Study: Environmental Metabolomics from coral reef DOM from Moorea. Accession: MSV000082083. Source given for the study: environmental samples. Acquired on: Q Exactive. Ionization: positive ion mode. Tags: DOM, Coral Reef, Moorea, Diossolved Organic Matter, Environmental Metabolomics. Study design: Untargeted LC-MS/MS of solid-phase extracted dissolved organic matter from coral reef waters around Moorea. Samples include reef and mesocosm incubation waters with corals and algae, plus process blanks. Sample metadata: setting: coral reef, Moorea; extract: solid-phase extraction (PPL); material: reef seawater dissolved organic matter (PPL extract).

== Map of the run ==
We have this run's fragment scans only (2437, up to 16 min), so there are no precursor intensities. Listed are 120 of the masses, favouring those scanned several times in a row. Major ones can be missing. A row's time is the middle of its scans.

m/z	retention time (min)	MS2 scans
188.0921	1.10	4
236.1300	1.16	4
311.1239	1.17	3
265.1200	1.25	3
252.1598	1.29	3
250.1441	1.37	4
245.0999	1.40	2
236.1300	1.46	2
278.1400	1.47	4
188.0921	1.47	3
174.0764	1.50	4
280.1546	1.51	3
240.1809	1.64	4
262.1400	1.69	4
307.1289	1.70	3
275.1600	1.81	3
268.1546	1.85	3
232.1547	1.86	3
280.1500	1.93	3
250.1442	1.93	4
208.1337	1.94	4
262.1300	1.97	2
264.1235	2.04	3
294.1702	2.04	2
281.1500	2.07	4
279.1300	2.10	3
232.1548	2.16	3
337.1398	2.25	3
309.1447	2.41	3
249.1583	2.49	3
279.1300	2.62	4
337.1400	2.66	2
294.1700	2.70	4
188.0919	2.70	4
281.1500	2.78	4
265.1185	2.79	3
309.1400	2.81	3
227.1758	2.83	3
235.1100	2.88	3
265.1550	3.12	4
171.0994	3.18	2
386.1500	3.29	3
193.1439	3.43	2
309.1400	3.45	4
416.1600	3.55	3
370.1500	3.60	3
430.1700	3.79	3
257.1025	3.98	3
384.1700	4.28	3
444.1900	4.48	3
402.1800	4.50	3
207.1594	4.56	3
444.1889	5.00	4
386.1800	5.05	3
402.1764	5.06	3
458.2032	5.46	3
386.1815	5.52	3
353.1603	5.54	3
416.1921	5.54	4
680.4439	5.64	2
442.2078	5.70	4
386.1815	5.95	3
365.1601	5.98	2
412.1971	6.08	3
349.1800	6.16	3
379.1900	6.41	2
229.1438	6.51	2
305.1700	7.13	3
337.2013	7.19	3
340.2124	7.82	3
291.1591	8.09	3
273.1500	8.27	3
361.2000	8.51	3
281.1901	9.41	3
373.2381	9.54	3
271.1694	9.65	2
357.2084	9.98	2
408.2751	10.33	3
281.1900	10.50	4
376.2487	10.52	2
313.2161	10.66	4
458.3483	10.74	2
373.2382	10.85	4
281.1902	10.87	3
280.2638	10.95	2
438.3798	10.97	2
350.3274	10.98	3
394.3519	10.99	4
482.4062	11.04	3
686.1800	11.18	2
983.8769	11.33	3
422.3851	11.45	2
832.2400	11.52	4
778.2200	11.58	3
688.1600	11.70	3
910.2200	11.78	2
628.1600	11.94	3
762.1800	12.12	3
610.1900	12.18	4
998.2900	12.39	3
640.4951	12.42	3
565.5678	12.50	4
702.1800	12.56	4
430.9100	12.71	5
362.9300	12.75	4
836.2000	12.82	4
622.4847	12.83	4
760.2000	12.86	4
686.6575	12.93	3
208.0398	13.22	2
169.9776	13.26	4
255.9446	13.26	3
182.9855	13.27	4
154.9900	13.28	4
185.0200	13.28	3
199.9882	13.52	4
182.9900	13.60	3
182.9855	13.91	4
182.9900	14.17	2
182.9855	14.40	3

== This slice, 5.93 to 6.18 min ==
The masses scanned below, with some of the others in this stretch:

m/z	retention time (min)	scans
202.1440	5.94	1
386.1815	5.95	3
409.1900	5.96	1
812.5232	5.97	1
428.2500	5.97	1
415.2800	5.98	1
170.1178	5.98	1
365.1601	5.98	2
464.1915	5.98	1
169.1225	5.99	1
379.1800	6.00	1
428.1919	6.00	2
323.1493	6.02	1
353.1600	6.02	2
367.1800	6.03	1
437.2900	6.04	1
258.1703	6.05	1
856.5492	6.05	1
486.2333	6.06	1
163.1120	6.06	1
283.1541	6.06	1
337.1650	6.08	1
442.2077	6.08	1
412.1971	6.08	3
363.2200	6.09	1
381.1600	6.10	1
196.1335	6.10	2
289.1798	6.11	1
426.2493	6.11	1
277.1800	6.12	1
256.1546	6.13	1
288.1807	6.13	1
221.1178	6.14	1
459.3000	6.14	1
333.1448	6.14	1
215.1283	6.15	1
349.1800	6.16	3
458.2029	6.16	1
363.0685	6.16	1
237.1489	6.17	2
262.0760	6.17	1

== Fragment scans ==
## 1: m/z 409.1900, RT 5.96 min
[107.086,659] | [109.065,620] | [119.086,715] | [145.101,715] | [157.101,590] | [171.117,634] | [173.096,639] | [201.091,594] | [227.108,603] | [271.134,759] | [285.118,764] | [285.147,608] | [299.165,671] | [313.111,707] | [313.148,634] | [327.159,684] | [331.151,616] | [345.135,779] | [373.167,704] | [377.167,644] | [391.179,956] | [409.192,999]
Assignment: Likely calcium adduct ion: CaC17H36NO5Cl+. A better scan would help confirm this.

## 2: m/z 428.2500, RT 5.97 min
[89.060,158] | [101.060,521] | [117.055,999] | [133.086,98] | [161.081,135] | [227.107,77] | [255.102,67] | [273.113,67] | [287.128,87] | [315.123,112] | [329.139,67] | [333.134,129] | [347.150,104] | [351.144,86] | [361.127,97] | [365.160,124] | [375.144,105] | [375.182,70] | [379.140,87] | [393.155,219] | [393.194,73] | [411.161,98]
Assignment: C18H38NO10+; most likely C18H34O10 as [M+NH4]+. No structure assigned. A better scan would help confirm this.
Fragment ions:
  89.060 C4H9O2+
  101.060 C5H9O2+
  117.055 C5H9O3+
  133.086 C6H13O3+
  161.081 C7H13O4+
  227.107 C15H15O2+
Structure candidates for C18H34O10 [M+NH4]+, most likely first:
  COC(=O)COCCOCCOCCOCCOCCOCCOCC(C)=O (in silico) 0.06
  CCOC(=O)CCOCCOCCOCCOCCOCCOCC(=O)OC 0.05
  none of these 0.89

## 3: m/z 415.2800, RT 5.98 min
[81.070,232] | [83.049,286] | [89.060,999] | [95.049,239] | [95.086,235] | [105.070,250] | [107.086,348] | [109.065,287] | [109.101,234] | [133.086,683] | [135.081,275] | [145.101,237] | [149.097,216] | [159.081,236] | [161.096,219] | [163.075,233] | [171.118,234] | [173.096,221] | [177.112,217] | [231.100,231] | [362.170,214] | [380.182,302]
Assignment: By mass alone: 171.118 C13H15+, 149.097 C10H13O+, 135.081 C9H11O+, 133.086 C6H13O3+, 109.101 C8H13+, 109.065 C7H9O+, 107.086 C8H11+, 105.070 C8H9+, 95.086 C7H11+, 95.049 C6H7O+, 89.060 C4H9O2+, 83.049 C5H7O+, 81.070 C6H9+. Possible markers: 133.086 (polyethylene glycol unit), 89.060 (polyethylene glycol unit). Formula candidates: C21H39N2O6+, score 0.16.

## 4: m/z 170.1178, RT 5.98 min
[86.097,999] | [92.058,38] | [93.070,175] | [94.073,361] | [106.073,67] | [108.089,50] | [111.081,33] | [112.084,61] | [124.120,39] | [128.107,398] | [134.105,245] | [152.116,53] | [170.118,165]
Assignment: C9H16NO2+; most likely C9H15NO2 as [M+H]+. No structure assigned.
Fragment ions:
  86.097 C5H12N+ loss of C4H4O2
  93.070 C7H9+ loss of C2H7NO2
  128.107 C7H14NO+ loss of C2H2O
  170.118 precursor

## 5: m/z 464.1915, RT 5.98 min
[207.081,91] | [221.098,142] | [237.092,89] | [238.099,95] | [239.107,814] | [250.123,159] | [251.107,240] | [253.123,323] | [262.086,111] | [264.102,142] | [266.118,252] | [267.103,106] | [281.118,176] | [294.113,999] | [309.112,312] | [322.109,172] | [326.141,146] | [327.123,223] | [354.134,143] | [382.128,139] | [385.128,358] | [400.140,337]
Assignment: Ion formula probably C21H31NNaO9+. This ion alone may not settle the call.
Fragment ions:
  207.081 C15H11O+
  237.092 C16H13O2+
  239.107 C16H15O2+
  250.123 C17H16NO+
  251.107 C17H15O2+
  253.123 C17H17O2+
  281.118 C18H17O3+
  294.113 C18H16NO3+
  309.112 C19H17O4+
  322.109 C19H16NO4+
  327.123 C19H19O5+
  354.134 C20H20NO5+

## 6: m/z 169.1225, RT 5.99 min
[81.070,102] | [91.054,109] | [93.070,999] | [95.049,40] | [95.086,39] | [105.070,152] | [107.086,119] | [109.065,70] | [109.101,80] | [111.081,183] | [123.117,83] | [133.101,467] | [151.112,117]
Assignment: C10H17O2+; most likely C10H16O2 as [M+H]+. No structure assigned.
Fragment ions:
  81.070 C6H9+ loss of C4H8O2
  91.054 C7H7+
  93.070 C7H9+ loss of C3H8O2
  95.049 C6H7O+ loss of C4H10O
  105.070 C8H9+
  107.086 C8H11+ loss of C2H6O2
  109.065 C7H9O+ loss of C3H8O
  109.101 C8H13+ loss of C2H4O2
  111.081 C7H11O+ loss of C3H6O
  123.117 C9H15+ loss of CH2O2
  133.101 C10H13+ loss of 2 H2O
  151.112 C10H15O+ loss of H2O

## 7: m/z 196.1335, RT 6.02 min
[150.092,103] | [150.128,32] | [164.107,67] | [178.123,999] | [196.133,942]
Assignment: Composition C11H18NO2+; not identified further.
Fragment ions:
  150.092 C9H12NO+ loss of C2H6O
  164.107 C10H14NO+ loss of CH4O
  178.123 C11H16NO+ loss of H2O
  196.133 precursor

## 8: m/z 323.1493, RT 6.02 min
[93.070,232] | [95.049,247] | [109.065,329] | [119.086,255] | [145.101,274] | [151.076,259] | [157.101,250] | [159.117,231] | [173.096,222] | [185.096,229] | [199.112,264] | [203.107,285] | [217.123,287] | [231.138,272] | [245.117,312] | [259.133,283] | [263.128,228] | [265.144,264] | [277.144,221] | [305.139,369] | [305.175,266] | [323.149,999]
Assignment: C17H23O6+; most likely C17H22O6 as [M+H]+. No structure assigned.
Fragment ions:
  93.070 C7H9+
  95.049 C6H7O+
  109.065 C7H9O+
  119.086 C9H11+
  151.076 C9H11O2+
  157.101 C12H13+
  159.117 C12H15+
  173.096 C12H13O+
  185.096 C13H13O+
  199.112 C14H15O+
  203.107 C13H15O2+
  217.123 C14H17O2+
  231.138 C15H19O2+ loss of C2H4O4
  245.117 C15H17O3+ loss of C2H6O3
  259.133 C16H19O3+ loss of CH2O2 + H2O
  263.128 C15H19O4+ loss of C2H4O2
  265.144 C15H21O4+ loss of C2H2O2
  277.144 C16H21O4+ loss of CH2O2
  305.139 C17H21O5+ loss of H2O
  323.149 precursor

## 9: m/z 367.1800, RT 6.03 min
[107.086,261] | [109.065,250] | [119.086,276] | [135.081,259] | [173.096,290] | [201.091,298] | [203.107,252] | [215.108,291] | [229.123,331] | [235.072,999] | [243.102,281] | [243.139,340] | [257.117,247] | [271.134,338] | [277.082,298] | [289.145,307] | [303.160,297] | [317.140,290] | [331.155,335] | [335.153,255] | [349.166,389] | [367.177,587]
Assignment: Losses from the precursor: CH4O to 335.153. By mass alone: 135.081 C9H11O+, 119.086 C9H11+, 109.065 C7H9O+, 107.086 C8H11+.

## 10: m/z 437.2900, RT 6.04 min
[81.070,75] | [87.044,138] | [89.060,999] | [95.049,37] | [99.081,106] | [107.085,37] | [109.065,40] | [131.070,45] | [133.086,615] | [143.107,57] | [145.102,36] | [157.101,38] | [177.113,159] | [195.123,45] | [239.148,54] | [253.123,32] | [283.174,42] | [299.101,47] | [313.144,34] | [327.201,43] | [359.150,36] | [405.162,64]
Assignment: Ion formula probably C25H41O6+. A better scan would help confirm this.
Fragment ions:
  81.070 C6H9+
  87.044 C4H7O2+
  99.081 C6H11O+
  109.065 C7H9O+
  131.070 C6H11O3+
  143.107 C8H15O2+
  195.123 C8H19O5+

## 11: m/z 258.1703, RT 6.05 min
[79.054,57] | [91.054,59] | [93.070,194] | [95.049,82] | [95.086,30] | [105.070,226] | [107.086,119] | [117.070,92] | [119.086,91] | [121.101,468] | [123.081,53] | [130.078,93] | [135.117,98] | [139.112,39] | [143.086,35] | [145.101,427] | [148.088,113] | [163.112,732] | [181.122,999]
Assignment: Composition C13H24NO4+; not identified further.
Fragment ions:
  79.054 C6H7+
  91.054 C7H7+
  93.070 C7H9+
  95.049 C6H7O+
  105.070 C8H9+
  107.086 C8H11+
  117.070 C9H9+
  119.086 C9H11+
  121.101 C9H13+
  123.081 C8H11O+
  135.117 C10H15+
  148.088 C10H12O+•
  163.112 C11H15O+
  181.122 C11H17O2+ loss of C2H7NO2

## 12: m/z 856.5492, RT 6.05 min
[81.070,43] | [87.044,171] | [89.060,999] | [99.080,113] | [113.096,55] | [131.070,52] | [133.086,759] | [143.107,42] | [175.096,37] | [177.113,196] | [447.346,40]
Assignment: Ion formula probably C38H82NO19+.
Fragment ions:
  81.070 C6H9+
  87.044 C4H7O2+
  89.060 C4H9O2+
  99.080 C6H11O+
  113.096 C7H13O+
  131.070 C6H11O3+
  133.086 C6H13O3+
  143.107 C8H15O2+
  177.113 C8H17O4+
Structure candidates for C38H78O19 [M+NH4]+, most likely first:
  CCC(CO)(COCCOCCOCCOCCOCCOCCOCCOCCO)COCCOCCOCCOCCOCCOCCOCCOCCO (in silico) 0.08
  OCCOCCOCCOCCOCCOCCOCCOCCOCCCCOCCOCCOCCOCCOCCOCCOCCOCCOCCO 0.04
  none of these 0.88

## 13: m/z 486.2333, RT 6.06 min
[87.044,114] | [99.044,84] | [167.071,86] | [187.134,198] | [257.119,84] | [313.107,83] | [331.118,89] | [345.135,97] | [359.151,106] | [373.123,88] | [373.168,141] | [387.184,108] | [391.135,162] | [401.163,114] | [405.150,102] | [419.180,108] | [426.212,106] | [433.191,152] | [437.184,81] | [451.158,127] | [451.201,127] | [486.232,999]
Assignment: Composition C23H36NO10+; not identified further. A better scan would help confirm this.

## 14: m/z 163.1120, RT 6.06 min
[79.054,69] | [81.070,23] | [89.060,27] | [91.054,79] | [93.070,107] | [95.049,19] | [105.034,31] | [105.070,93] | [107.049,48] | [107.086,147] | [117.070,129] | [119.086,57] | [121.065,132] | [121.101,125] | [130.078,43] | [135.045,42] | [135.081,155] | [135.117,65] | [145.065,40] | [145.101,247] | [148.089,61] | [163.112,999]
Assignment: Composition C11H15O+; not identified further.
Fragment ions:
  79.054 C6H7+ loss of C5H8O
  81.070 C6H9+ loss of C5H6O
  91.054 C7H7+ loss of C4H8O
  93.070 C7H9+ loss of C4H6O
  95.049 C6H7O+ loss of C5H8
  105.034 C7H5O+ loss of C4H10
  105.070 C8H9+ loss of C3H6O
  107.049 C7H7O+ loss of C4H8
  107.086 C8H11+ loss of C3H4O
  117.070 C9H9+ loss of C2H6O
  119.086 C9H11+ loss of C2H4O
  121.065 C8H9O+ loss of C3H6
  121.101 C9H13+ loss of C2H2O
  130.078 C10H10+•
  135.081 C9H11O+ loss of C2H4
  135.117 C10H15+ loss of CO
  148.089 C10H12O+•
  163.112 precursor

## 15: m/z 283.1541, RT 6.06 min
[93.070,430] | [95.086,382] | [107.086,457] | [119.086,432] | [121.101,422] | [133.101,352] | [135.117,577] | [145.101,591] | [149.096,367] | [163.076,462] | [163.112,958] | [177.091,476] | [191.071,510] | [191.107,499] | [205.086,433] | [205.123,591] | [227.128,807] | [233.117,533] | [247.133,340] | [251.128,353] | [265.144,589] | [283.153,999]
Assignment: C15H23O5+; most likely C15H22O5 as [M+H]+. No structure assigned. A better scan would help confirm this.
Fragment ions:
  93.070 C7H9+
  95.086 C7H11+
  107.086 C8H11+
  119.086 C9H11+
  121.101 C9H13+
  133.101 C10H13+
  135.117 C10H15+
  149.096 C10H13O+
  163.076 C10H11O2+
  163.112 C11H15O+
  177.091 C11H13O2+
  191.107 C12H15O2+ loss of C3H8O3
  205.086 C12H13O3+
  205.123 C13H17O2+ loss of C2H6O3
  227.128 C12H19O4+ loss of C3H4O
  233.117 C14H17O3+
  247.133 C15H19O3+ loss of 2 H2O
  251.128 C14H19O4+ loss of CH4O
  265.144 C15H21O4+ loss of H2O
  283.153 precursor
Structure candidates for C15H22O5 [M+H]+, most likely first:
  artemisinin, CC1CCC2C(C)C(=O)OC3OC4(C)CCC1C32OO4 0.08
  CCC1C(=O)OC2OC3(C)CCC4CCCC1C42OO3 0.03
  none of these 0.89

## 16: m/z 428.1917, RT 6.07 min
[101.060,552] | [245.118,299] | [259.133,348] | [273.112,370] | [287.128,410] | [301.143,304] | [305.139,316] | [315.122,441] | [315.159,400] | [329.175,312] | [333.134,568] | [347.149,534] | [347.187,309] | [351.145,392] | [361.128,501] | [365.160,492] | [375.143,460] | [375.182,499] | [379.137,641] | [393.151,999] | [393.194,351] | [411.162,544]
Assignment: C20H30NO9+; most likely C20H26O9 as [M+NH4]+. No structure assigned.
Fragment ions:
  101.060 C5H9O2+
  245.118 C15H17O3+
  259.133 C16H19O3+
  287.128 C17H19O4+
  301.143 C18H21O4+
  305.139 C17H21O5+
  315.122 C18H19O5+
  315.159 C19H23O4+
  333.134 C18H21O6+
  347.149 C19H23O6+
  351.145 C18H23O7+ loss of C2H7NO2
  361.128 C19H21O7+
  365.160 C19H25O7+ loss of CH5NO2

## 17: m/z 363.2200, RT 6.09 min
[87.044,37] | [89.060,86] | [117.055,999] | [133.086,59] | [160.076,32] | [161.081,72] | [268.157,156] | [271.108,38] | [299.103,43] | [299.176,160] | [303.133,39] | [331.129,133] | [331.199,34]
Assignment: By mass alone: 161.081 C7H13O4+, 133.086 C6H13O3+, 117.055 C5H9O3+, 89.060 C4H9O2+.

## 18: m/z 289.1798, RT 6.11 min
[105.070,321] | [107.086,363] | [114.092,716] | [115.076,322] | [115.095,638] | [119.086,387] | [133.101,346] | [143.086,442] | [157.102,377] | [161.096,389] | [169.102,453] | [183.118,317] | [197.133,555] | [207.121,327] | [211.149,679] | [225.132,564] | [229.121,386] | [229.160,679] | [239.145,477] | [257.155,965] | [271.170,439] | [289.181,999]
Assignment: Composition C18H25O3+; not identified further.
Fragment ions:
  105.070 C8H9+
  107.086 C8H11+
  115.076 C6H11O2+
  119.086 C9H11+
  133.101 C10H13+
  143.086 C11H11+
  157.102 C12H13+
  161.096 C11H13O+
  169.102 C13H13+
  183.118 C14H15+
  197.133 C15H17+ loss of C3H8O3
  211.149 C16H19+ loss of C2H6O3
  229.160 C16H21O+ loss of C2H4O2
  271.170 C18H23O2+ loss of H2O
  289.181 precursor

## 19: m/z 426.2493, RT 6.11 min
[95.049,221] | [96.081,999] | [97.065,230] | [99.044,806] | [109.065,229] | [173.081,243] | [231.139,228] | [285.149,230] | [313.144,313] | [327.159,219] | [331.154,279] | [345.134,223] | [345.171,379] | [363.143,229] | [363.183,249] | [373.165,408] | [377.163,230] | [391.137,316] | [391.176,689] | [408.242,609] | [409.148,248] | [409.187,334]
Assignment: Ion formula probably C22H36NO7+. A better scan would help confirm this.
Fragment ions:
  95.049 C6H7O+
  96.081 C6H10N+
  97.065 C6H9O+
  99.044 C5H7O2+
  109.065 C7H9O+
  173.081 C8H13O4+
  231.139 C15H19O2+
  313.144 C19H21O4+
  327.159 C20H23O4+
  331.154 C19H23O5+
  345.171 C20H25O5+

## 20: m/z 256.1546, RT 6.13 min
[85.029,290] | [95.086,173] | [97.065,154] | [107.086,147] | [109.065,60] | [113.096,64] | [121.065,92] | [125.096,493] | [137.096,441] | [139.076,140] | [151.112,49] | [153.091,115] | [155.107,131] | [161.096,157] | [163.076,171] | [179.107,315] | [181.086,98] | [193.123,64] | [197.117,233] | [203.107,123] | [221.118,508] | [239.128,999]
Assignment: Composition C13H22NO4+; not identified further.
Fragment ions:
  85.029 C4H5O2+
  95.086 C7H11+
  97.065 C6H9O+
  107.086 C8H11+
  109.065 C7H9O+
  113.096 C7H13O+
  121.065 C8H9O+
  125.096 C8H13O+
  137.096 C9H13O+
  139.076 C8H11O2+
  151.112 C10H15O+
  153.091 C9H13O2+
  155.107 C9H15O2+
  161.096 C11H13O+
  163.076 C10H11O2+
  179.107 C11H15O2+ loss of C2H7NO2
  181.086 C10H13O3+ loss of C3H9NO
  193.123 C12H17O2+ loss of CH5NO2
  197.117 C11H17O3+ loss of C2H5NO
  203.107 C13H15O2+ loss of 2 H2O + NH3
  221.118 C13H17O3+ loss of H2O + NH3
  239.128 C13H19O4+ loss of NH3

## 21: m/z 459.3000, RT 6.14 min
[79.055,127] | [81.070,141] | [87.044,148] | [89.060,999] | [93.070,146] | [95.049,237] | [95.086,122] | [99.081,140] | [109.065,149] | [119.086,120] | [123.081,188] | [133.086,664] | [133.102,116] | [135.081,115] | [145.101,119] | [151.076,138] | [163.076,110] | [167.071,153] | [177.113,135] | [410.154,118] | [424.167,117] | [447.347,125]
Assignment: By mass alone: 151.076 C9H11O2+, 135.081 C9H11O+, 133.102 C10H13+, 133.086 C6H13O3+, 123.081 C8H11O+, 119.086 C9H11+, 109.065 C7H9O+, 99.081 C6H11O+, 95.086 C7H11+, 95.049 C6H7O+, 93.070 C7H9+, 89.060 C4H9O2+, 87.044 C4H7O2+, 81.070 C6H9+, 79.055 C6H7+. Possible markers: 133.086 (polyethylene glycol unit), 89.060 (polyethylene glycol unit).

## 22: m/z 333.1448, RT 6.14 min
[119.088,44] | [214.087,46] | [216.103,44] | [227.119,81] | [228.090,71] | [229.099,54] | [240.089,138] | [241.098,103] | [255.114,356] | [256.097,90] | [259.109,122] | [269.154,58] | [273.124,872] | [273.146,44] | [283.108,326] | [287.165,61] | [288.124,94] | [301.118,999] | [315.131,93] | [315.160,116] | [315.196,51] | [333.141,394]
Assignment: C17H21N2O5+; most likely C17H20N2O5 as [M+H]+. No structure assigned.
Fragment ions:
  214.087 C13H12NO2+
  216.103 C13H14NO2+
  227.119 C14H15N2O+
  240.089 C14H12N2O2+•
  241.098 C14H13N2O2+ loss of C3H8O3
  255.114 C15H15N2O2+ loss of C2H6O3
  256.097 C15H14NO3+ loss of C2H7NO2
  259.109 C14H15N2O3+ loss of C3H6O2
  273.124 C15H17N2O3+ loss of C2H4O2
  283.108 C16H15N2O3+
  288.124 C16H18NO4+ loss of CH3NO
  301.118 C16H17N2O4+ loss of CH4O

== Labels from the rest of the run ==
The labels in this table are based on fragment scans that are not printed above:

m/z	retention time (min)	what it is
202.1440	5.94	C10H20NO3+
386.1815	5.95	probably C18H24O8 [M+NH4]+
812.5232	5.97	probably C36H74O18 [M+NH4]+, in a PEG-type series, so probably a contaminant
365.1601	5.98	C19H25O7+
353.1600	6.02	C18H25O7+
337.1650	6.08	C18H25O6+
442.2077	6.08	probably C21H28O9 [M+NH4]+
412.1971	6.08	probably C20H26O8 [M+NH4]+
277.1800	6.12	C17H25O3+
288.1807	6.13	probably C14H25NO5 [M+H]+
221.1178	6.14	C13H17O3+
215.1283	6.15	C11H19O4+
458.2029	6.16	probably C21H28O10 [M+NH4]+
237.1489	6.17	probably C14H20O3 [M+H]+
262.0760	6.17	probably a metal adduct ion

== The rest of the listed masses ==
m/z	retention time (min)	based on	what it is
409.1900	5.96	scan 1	probably a calcium adduct ion
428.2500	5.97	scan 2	probably C18H34O10 [M+NH4]+
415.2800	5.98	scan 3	unlabelled
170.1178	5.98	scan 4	probably C9H15NO2 [M+H]+
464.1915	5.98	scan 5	tentatively C21H31NNaO9+
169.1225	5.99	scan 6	probably C10H16O2 [M+H]+
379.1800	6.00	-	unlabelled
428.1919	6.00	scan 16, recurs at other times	probably C20H26O9 [M+NH4]+ (perhaps background, or a peak's tail)
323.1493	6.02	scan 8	probably C17H22O6 [M+H]+
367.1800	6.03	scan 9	unlabelled
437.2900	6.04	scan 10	tentatively C25H41O6+
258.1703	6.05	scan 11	C13H24NO4+
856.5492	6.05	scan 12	tentatively C38H82NO19+, in a PEG-type series, so probably a contaminant
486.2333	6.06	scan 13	probably C23H36NO10+
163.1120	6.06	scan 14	C11H15O+
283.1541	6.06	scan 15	probably C15H22O5 [M+H]+
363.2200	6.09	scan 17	unlabelled
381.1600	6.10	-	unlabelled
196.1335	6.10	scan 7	C11H18NO2+
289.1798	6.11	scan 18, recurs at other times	C18H25O3+ (perhaps background, or a peak's tail)
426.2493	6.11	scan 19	tentatively C22H36NO7+
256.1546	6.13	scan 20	C13H22NO4+
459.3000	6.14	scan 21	unlabelled
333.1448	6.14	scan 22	probably C17H20N2O5 [M+H]+
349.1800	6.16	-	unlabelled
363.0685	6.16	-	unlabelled